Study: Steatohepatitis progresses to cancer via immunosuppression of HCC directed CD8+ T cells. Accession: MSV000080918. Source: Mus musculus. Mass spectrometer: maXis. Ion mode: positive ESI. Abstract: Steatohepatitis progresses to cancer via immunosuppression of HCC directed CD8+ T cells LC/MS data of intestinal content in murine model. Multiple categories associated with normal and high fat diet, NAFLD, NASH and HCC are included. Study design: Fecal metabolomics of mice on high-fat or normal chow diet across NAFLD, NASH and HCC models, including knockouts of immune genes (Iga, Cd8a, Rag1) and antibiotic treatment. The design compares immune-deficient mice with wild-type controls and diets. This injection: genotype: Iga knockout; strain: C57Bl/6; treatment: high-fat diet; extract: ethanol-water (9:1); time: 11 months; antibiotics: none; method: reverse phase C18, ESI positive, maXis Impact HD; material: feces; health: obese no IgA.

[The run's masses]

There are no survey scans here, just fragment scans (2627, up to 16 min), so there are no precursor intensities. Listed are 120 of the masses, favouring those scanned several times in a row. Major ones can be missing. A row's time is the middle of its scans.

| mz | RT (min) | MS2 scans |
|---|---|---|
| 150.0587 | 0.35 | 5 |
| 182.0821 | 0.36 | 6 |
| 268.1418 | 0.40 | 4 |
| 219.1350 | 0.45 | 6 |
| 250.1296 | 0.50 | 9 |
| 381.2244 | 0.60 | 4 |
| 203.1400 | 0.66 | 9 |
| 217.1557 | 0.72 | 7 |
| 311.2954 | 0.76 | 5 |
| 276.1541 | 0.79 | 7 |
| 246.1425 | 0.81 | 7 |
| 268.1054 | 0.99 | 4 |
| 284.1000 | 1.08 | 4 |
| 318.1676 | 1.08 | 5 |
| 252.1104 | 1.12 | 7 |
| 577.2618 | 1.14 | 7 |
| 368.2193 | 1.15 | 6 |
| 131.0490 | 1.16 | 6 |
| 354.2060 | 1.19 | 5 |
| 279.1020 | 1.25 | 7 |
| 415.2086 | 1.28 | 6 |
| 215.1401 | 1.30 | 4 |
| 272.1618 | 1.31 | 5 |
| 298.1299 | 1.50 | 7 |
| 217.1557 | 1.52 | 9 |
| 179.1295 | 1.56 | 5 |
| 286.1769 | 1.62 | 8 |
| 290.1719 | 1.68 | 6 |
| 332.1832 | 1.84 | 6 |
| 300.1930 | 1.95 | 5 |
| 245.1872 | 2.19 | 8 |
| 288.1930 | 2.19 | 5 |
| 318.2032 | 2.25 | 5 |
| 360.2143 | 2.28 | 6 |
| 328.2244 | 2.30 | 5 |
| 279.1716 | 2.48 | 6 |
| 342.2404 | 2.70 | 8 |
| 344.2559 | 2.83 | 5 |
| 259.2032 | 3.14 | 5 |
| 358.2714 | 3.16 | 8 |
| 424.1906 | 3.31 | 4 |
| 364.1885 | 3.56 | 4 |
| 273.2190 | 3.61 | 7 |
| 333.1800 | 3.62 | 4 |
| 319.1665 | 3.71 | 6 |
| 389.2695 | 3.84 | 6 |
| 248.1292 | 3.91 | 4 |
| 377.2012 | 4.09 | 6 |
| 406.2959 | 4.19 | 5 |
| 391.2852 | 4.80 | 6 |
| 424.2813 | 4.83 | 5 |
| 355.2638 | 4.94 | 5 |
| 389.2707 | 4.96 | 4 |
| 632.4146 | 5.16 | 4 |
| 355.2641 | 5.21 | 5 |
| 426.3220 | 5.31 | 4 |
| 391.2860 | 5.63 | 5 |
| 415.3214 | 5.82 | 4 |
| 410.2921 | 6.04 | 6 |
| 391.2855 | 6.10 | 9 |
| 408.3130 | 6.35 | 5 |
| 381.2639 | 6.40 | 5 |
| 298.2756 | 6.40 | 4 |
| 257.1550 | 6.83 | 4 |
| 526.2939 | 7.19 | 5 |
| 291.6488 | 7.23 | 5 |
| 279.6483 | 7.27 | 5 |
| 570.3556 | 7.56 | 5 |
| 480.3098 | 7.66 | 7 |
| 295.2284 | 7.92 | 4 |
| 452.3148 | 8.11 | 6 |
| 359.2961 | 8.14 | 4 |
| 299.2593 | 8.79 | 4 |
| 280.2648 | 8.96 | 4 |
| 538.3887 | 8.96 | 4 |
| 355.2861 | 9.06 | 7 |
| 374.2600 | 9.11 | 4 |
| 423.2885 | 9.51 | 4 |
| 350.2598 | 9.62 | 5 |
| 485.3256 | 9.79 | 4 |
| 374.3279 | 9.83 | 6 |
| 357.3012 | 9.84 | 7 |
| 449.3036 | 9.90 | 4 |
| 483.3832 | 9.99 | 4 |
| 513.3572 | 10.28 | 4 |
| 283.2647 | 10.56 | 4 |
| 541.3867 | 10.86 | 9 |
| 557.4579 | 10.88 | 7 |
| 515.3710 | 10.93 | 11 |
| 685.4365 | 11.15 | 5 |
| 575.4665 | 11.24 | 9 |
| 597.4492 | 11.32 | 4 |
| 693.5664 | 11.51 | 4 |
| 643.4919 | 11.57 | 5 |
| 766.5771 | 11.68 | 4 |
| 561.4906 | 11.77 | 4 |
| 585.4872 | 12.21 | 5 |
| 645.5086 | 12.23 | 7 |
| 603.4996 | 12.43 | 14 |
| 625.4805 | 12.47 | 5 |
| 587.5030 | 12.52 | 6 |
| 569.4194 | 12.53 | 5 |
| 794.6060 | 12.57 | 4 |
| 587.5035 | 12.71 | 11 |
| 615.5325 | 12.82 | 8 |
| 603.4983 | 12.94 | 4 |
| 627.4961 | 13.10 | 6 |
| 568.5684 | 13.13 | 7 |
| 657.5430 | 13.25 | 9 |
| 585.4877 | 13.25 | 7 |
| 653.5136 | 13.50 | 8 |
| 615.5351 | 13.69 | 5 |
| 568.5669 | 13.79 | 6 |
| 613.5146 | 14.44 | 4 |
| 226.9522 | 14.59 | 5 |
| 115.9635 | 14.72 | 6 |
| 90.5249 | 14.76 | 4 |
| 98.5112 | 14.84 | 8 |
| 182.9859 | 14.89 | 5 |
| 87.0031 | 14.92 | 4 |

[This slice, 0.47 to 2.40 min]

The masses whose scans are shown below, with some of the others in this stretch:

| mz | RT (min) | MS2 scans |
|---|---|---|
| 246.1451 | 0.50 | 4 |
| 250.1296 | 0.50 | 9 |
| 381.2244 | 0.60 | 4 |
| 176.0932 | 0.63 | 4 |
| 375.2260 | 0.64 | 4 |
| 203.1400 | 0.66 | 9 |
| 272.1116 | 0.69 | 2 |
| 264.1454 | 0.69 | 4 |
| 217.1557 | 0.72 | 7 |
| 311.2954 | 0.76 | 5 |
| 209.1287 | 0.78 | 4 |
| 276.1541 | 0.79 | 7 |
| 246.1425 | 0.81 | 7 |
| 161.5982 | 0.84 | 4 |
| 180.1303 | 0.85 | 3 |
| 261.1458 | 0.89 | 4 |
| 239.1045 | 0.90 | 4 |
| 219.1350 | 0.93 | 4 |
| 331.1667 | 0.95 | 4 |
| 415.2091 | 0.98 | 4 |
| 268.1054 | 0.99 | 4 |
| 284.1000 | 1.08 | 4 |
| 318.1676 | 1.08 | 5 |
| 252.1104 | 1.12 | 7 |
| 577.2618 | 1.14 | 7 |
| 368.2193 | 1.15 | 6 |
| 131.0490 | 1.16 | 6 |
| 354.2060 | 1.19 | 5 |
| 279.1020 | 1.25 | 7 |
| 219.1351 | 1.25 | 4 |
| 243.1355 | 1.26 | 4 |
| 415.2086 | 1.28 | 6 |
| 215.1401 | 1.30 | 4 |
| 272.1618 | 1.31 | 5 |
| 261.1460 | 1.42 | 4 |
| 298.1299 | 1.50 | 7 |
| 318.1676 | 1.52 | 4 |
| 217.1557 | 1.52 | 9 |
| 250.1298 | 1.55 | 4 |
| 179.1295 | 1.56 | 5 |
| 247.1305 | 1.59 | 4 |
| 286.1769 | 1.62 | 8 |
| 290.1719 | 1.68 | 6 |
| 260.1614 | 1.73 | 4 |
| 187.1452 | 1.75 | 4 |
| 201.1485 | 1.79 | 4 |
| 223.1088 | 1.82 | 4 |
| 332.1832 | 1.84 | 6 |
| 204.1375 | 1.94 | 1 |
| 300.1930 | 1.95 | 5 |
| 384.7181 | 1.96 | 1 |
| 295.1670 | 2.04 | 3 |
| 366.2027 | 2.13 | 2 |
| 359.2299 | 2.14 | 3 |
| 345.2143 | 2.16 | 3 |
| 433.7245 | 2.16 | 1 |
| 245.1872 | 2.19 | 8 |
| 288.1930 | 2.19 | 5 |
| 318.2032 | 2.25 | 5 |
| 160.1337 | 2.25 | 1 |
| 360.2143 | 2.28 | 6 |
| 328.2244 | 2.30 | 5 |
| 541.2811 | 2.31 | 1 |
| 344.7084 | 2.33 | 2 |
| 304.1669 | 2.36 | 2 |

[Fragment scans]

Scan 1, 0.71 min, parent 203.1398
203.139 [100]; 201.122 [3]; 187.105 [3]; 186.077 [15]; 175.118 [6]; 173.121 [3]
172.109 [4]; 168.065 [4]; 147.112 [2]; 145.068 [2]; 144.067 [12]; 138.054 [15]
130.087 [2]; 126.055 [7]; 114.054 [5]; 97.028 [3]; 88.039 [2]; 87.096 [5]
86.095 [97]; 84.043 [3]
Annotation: Ion formula C9H19N2O3+; adduct and structure open. A better scan would help confirm this.

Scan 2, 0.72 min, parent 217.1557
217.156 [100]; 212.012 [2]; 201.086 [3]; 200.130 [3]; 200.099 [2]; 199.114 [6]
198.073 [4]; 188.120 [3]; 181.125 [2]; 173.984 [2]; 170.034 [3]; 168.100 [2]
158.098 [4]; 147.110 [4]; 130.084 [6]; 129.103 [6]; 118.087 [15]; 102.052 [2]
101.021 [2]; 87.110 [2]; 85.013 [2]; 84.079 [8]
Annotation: Ion C10H21N2O3+, likely [M+H]+ of C10H20N2O3; structure open.

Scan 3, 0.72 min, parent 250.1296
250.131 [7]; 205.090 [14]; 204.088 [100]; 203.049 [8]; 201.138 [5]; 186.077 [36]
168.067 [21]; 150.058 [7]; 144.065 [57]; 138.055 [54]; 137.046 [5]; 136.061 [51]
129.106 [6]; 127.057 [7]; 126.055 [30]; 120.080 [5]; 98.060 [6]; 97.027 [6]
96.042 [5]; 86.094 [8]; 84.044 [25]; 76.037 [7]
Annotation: Tentatively CCOC1OC(CO)C(O)C(O)C1NC(C)=O (C10H19NO6, [M+H]+). Confidence 0.63. Class: Organooxygen compounds.
Assigned peaks:
  250.131: C10H20NO6+ precursor
  204.088: C8H14NO5+ (loss of C2H6O)
  186.077: C8H12NO4+
  144.065: C6H10NO3+ (loss of C4H10O3)
  138.055: C7H8NO2+
  136.061: C4H10NO4+ (loss of C6H10O2)
  126.055: C6H8NO2+
  120.080: C8H10N+
  98.060: C5H8NO+ (loss of C5H12O5)
  84.044: C4H6NO+ (loss of C6H14O5)
Structure candidates for C10H19NO6 [M+H]+, most likely first:
  CCOC1OC(CO)C(O)C(O)C1NC(C)=O 0.63
  COC1OC(CO)C(O)C(OC)C1NC(C)=O 0.04
  none of these 0.33

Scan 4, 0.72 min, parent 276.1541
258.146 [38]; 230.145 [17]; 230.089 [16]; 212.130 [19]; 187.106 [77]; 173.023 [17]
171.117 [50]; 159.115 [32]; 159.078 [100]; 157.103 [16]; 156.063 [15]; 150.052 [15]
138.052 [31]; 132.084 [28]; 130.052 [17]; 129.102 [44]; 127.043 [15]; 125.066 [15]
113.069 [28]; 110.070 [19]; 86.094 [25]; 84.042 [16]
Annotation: Low-mass fragments fit 171.117 C13H15+. Formula: undetermined. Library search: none.

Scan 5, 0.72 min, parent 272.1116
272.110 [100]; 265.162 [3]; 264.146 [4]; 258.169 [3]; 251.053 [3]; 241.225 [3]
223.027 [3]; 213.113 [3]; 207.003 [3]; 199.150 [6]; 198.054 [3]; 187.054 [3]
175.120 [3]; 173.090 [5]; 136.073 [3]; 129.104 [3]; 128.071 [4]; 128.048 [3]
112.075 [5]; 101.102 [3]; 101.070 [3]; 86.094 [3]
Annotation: Ion formula C10H19NNaO6+; adduct and structure open. This ion alone may not settle the call.

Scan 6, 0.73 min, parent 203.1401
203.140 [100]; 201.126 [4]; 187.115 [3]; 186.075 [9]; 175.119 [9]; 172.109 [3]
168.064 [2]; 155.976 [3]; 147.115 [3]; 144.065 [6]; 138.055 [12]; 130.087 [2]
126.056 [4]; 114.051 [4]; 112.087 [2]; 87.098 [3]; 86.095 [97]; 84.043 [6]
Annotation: Ion formula C9H19N2O3+; adduct and structure open. A better scan would help confirm this.

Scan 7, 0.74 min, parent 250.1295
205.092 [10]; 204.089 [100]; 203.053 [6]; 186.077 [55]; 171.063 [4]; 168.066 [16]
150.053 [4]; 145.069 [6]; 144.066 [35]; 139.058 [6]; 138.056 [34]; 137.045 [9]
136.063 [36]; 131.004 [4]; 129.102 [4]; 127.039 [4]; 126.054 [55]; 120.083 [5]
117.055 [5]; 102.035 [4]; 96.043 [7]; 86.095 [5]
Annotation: Ion formula C10H20NO6+; adduct and structure open. Confidence 0.95. Class: Organooxygen compounds.
Assigned peaks:
  186.077: C8H12NO4+
  168.066: C8H10NO3+
  144.066: C6H10NO3+ (loss of C4H10O3)
  138.056: C7H8NO2+
  137.045: C4H9O5+ (loss of C6H11NO)
  126.054: C6H8NO2+
  117.055: C5H9O3+ (loss of C5H11NO3)
  96.043: C5H6NO+

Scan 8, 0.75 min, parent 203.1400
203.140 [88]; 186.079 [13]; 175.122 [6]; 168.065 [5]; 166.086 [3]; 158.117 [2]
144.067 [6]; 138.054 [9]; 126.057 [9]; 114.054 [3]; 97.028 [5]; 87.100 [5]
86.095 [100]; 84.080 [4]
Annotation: Ion formula C9H19N2O3+; adduct and structure open. A better scan would help confirm this.

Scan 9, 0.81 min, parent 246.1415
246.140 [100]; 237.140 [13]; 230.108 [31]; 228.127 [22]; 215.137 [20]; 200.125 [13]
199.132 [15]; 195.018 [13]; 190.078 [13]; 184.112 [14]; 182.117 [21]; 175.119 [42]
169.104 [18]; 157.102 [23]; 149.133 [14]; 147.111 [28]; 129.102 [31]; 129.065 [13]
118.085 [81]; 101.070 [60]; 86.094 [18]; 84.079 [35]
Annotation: Precursor loses C4H8 to 190.078. Formula: undetermined. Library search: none.

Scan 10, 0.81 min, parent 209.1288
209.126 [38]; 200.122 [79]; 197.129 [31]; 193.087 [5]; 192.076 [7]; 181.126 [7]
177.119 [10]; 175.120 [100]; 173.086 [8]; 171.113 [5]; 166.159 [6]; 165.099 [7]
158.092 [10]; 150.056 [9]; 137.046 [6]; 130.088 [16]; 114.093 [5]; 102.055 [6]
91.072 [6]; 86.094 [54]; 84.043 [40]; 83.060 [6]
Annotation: Low-mass fragments fit 102.055 C4H8NO2+, 83.060 C4H7N2+. Formula: undetermined. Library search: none.

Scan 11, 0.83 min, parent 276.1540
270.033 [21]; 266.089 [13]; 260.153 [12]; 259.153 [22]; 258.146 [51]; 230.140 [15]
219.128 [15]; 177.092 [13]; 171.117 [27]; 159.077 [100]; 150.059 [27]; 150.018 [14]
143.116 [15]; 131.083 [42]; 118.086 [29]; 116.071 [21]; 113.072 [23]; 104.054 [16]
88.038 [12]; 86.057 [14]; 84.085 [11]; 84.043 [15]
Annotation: Low-mass fragments fit 171.117 C13H15+, 118.086 C5H12NO2+, 116.071 C5H10NO2+, 88.038 C3H6NO2+. Formula: undetermined. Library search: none.

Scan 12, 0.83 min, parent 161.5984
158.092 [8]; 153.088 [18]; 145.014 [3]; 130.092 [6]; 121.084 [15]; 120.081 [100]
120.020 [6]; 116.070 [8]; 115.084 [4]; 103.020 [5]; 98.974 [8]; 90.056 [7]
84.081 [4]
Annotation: Formula: undetermined. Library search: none.

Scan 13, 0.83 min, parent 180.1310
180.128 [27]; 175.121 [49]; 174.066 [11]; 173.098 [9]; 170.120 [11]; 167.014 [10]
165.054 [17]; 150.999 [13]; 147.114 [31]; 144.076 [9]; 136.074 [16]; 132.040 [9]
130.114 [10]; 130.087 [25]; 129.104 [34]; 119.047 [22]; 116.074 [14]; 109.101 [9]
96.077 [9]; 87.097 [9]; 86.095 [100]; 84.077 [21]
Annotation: Formula: undetermined. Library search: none.

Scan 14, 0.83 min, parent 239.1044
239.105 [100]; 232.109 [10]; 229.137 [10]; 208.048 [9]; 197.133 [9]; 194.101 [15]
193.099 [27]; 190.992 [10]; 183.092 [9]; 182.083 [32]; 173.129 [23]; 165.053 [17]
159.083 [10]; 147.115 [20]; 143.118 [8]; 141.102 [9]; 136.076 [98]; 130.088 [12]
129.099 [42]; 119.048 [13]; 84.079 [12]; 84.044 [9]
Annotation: Precursor loses CH2O2 to 193.099. Low-mass fragments fit 143.118 C7H15N2O+, 141.102 C7H13N2O+, 136.076 C8H10NO+. Formula: undetermined. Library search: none.

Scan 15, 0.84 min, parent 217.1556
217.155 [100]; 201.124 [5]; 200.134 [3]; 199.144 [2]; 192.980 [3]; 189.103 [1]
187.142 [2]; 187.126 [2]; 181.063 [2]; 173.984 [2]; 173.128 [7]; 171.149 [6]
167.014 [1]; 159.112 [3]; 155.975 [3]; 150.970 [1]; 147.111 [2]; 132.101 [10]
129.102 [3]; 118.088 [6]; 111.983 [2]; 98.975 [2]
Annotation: Best ion formula, uncertain: C10H21N2O3+.

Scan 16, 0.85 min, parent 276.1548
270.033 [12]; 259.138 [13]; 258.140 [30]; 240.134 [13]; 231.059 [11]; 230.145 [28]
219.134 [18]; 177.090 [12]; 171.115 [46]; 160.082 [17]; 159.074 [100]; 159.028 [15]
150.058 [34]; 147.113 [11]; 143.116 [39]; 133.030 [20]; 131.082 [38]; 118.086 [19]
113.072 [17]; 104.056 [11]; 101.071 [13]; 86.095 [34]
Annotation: Low-mass fragments fit 131.082 C5H11N2O2+, 118.086 C5H12NO2+, 113.072 C5H9N2O+, 101.071 C4H9N2O+. Formula: undetermined. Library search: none.

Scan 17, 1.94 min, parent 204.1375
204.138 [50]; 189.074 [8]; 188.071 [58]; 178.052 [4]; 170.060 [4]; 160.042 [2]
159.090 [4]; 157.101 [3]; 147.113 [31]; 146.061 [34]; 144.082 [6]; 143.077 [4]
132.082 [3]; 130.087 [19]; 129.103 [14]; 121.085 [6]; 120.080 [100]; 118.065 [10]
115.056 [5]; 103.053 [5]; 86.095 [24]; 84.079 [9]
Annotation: Low-mass fragments fit 120.080 C8H10N+, 118.065 C8H8N+. Formula: undetermined. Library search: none.

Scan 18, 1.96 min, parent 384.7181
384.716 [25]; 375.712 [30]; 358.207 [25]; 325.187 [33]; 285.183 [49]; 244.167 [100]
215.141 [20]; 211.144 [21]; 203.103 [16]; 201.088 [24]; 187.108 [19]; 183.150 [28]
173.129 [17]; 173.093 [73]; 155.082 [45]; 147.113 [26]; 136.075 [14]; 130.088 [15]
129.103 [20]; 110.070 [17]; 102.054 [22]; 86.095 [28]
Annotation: Low-mass fragments fit 147.113 C6H15N2O2+, 129.103 C6H13N2O+. Formula: undetermined. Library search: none.

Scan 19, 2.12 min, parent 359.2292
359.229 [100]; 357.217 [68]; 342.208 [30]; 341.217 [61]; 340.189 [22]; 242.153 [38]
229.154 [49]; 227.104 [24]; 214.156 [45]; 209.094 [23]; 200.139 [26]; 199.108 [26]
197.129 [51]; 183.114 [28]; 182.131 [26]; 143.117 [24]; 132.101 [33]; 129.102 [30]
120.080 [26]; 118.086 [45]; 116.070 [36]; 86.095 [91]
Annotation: Ion formula C16H31N4O5+; adduct and structure open. Confidence 0.91.
Assigned peaks:
  359.229: C16H31N4O5+ precursor
  341.217: C16H29N4O4+ (loss of H2O)
  229.154: C11H21N2O3+ (loss of C5H10N2O2)
  227.104: C13H13N3O+•
  200.139: C9H18N3O2+ (loss of C7H13NO3)
  199.108: C9H15N2O3+ (loss of C7H16N2O2)
  197.129: C10H17N2O2+ (loss of C6H14N2O3)
  132.101: C6H14NO2+
  129.102: C6H13N2O+
  120.080: C8H10N+
  118.086: C5H12NO2+
  116.070: C5H10NO2+

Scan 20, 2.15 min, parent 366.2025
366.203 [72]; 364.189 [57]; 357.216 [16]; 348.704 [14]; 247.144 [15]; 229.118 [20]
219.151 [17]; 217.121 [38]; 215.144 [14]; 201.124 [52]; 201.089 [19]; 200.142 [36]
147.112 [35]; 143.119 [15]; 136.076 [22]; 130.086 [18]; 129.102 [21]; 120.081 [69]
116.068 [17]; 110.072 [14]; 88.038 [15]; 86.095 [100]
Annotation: Ion C18H28N3O5+, likely [M+H]+ of C18H27N3O5; structure open. A better scan would help confirm this. Confidence 0.71.
Assigned peaks:
  366.203: C18H28N3O5+ precursor
  247.144: C14H19N2O2+ (loss of C4H9NO3)
  229.118: C10H17N2O4+ (loss of C8H11NO)
  217.121: C12H15N3O+•
  215.144: C15H19O+ (loss of C3H9N3O4)
  201.124: C9H17N2O3+ (loss of C9H11NO2)
  201.089: C11H11N3O+•
  200.142: C14H18N+ (loss of C4H10N2O5)
  147.112: C6H15N2O2+
  136.076: C8H10NO+
  130.086: C6H12NO2+
  129.102: C6H13N2O+
  120.081: C8H10N+
  110.072: C5H8N3+
Structure candidates for C18H27N3O5 [M+H]+, most likely first:
  Leu-Ala-Tyr, CC(C)CC(N)C(=O)NC(C)C(=O)NC(Cc1ccc(O)cc1)C(=O)O 0.10
  Ala-Leu-Tyr, CC(C)CC(NC(=O)C(C)N)C(=O)NC(Cc1ccc(O)cc1)C(=O)O 0.05
  Ile-Ala-Tyr, CCC(C)C(N)C(=O)NC(C)C(=O)NC(Cc1ccc(O)cc1)C(=O)O 0.04
  Ala-Ile-Tyr, CCC(C)C(NC(=O)C(C)N)C(=O)NC(Cc1ccc(O)cc1)C(=O)O 0.03
  none of these 0.78

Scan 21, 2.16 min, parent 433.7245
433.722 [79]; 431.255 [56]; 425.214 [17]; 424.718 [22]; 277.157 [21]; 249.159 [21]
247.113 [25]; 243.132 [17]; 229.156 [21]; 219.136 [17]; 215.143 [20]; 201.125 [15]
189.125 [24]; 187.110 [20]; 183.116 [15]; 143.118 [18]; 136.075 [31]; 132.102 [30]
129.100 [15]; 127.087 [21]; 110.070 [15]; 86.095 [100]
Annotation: Low-mass fragments fit 143.118 C7H15N2O+, 132.102 C6H14NO2+, 127.087 C6H11N2O+. Formula: undetermined. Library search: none.

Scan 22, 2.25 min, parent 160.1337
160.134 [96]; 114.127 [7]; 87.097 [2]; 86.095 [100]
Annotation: Ion formula C8H18NO2+; adduct and structure open. A better scan would help confirm this.

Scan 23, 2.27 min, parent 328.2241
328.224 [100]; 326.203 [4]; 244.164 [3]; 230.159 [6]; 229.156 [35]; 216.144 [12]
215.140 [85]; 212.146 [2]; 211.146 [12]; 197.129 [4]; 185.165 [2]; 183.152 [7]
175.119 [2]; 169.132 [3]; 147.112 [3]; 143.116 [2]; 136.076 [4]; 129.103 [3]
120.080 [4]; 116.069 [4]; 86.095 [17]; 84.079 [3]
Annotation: Ion C16H30N3O4+, likely [M+H]+ of C16H29N3O4; structure open. A better scan would help confirm this. Confidence 0.93.
Assigned peaks:
  328.224: C16H30N3O4+ precursor
  229.156: C11H21N2O3+ (loss of C5H9NO)
  215.140: C10H19N2O3+ (loss of C6H11NO)
  197.129: C10H17N2O2+ (loss of C6H13NO2)
  136.076: C8H10NO+ (loss of C8H20N2O3)
  120.080: C8H10N+

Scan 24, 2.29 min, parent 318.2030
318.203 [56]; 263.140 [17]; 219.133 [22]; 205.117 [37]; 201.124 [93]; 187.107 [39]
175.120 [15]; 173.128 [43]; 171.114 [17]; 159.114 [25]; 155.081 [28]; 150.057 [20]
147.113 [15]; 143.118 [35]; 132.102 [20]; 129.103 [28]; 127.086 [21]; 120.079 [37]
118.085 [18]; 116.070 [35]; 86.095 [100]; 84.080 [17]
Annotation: Best ion formula, uncertain: C14H28N3O5+. Confidence 0.54.
Assigned peaks:
  318.203: C14H28N3O5+ precursor
  219.133: C9H19N2O4+ (loss of C5H9NO)
  205.117: C8H17N2O4+ (loss of C6H11NO)
  201.124: C9H17N2O3+ (loss of C5H11NO2)
  187.107: C8H15N2O3+ (loss of C6H13NO2)
  173.128: C8H17N2O2+ (loss of C6H11NO3)
  155.081: C7H11N2O2+ (loss of C7H17NO3)
  147.113: C6H15N2O2+ (loss of C8H13NO3)
  143.118: C7H15N2O+ (loss of C7H13NO4)
  132.102: C6H14NO2+ (loss of C8H14N2O3)
  129.103: C6H13N2O+ (loss of C8H15NO4)
  127.086: C6H11N2O+ (loss of C8H17NO4)
  116.070: C5H10NO2+
  84.080: C5H10N+
Structure candidates for C14H27N3O5 [M+H]+, most likely first:
  Ile-Ser-Val, CCC(C)C(N)C(=O)NC(CO)C(=O)NC(C(=O)O)C(C)C 0.10
  Ser-Leu-Val, CC(C)CC(NC(=O)C(N)CO)C(=O)NC(C(=O)O)C(C)C 0.08
  Leu-Ser-Val, CC(C)CC(N)C(=O)NC(CO)C(=O)NC(C(=O)O)C(C)C 0.06
  Ser-Ile-Val, CCC(C)C(NC(=O)C(N)CO)C(=O)NC(C(=O)O)C(C)C 0.04
  none of these 0.72

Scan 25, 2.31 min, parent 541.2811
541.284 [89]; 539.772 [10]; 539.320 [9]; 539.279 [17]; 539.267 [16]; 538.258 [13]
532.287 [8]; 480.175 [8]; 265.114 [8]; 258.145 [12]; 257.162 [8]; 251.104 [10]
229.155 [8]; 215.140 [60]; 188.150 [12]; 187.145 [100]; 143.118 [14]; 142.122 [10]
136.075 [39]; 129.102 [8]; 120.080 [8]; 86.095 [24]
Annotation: Low-mass fragments fit 143.118 C7H15N2O+, 129.102 C6H13N2O+. Formula: undetermined. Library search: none.

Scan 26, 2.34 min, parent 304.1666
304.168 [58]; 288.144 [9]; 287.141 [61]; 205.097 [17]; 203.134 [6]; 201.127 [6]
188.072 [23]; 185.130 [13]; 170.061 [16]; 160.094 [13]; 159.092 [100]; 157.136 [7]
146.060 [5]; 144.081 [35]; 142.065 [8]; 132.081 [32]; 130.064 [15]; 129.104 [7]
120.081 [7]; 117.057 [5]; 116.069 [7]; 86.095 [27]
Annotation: Tentative formulas, best first: C16H22N3O3+, score 0.91. The first would be C16H21N3O3 as [M+H]+. If C16H22N3O3+: peaks explained: 287.141 C16H19N2O3+, 205.097 C11H13N2O2+, 201.127 C14H17O+, 170.061 C11H8NO+, 159.092 C10H11N2+, 146.060 C9H8NO+, 144.081 C10H10N+, 142.065 C10H8N+, 132.081 C9H10N+, 120.081 C8H10N+. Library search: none.

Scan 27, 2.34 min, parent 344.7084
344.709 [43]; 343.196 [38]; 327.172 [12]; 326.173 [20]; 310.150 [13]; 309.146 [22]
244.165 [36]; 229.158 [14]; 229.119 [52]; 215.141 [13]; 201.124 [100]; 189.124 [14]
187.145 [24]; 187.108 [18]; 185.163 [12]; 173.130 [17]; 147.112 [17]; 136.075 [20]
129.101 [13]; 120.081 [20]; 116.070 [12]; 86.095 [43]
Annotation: Low-mass fragments fit 120.081 C8H10N+. Formula: undetermined. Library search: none.

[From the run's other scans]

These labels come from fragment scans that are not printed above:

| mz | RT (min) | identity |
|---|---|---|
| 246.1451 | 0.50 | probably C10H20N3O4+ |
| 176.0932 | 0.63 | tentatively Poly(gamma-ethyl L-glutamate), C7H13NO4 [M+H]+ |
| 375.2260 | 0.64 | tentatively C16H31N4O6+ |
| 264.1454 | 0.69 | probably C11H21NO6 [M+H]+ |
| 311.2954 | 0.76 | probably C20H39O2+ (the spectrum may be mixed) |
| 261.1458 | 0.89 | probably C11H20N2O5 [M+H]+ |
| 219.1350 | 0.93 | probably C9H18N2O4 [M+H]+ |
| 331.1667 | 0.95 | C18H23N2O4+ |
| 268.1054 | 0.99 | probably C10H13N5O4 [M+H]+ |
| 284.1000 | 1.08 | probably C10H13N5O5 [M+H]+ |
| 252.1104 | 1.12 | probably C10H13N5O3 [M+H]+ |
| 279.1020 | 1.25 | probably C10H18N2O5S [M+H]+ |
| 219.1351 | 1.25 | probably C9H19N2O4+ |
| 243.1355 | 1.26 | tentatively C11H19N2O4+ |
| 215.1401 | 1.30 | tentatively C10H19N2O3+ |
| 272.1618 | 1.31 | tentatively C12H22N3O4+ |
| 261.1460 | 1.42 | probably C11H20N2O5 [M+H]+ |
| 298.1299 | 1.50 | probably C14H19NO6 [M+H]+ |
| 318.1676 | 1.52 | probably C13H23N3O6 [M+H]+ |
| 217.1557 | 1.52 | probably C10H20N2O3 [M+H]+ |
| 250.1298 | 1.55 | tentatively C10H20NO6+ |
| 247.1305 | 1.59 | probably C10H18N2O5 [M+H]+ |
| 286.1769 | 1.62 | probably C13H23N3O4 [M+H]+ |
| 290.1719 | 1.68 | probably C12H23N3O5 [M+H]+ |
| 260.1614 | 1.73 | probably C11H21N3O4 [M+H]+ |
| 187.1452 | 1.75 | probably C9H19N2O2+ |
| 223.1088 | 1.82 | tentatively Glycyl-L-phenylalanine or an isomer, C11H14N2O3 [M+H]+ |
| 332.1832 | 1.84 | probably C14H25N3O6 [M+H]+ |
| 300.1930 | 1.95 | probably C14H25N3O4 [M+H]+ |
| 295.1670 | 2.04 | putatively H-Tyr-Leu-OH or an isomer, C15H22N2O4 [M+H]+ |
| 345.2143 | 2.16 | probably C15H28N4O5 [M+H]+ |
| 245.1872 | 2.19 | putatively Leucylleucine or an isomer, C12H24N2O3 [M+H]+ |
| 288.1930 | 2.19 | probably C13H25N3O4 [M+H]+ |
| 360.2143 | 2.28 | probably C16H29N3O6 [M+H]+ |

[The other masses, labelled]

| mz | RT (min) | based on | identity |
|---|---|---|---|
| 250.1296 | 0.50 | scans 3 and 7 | tentatively CCOC1OC(CO)C(O)C(O)C1NC(C)=O, C10H19NO6 [M+H]+ |
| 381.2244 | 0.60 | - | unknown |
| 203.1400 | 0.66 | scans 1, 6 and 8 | probably C9H19N2O3+ |
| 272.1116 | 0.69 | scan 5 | probably C10H19NNaO6+ |
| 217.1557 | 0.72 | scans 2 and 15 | probably C10H20N2O3 [M+H]+ |
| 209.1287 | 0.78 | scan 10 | unknown |
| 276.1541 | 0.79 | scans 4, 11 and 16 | unknown |
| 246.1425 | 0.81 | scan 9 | unknown |
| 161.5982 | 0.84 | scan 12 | unknown |
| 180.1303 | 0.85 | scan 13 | unknown |
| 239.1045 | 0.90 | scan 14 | unknown |
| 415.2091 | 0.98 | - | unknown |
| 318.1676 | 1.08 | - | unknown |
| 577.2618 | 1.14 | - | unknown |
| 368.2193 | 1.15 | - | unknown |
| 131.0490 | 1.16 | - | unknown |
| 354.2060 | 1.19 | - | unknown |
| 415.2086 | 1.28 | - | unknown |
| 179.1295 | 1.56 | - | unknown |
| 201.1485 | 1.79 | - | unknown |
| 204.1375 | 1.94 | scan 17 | unknown |
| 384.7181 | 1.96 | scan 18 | unknown |
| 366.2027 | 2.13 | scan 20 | probably C18H27N3O5 [M+H]+ |
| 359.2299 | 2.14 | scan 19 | C16H31N4O5+ |
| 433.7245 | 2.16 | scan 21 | unknown |
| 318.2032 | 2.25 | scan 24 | tentatively C14H28N3O5+ |
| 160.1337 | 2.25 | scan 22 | probably C8H18NO2+ |
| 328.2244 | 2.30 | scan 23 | probably C16H29N3O4 [M+H]+ |
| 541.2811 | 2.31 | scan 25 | unknown |
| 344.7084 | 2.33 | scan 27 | unknown |
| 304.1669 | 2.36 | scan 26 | unknown |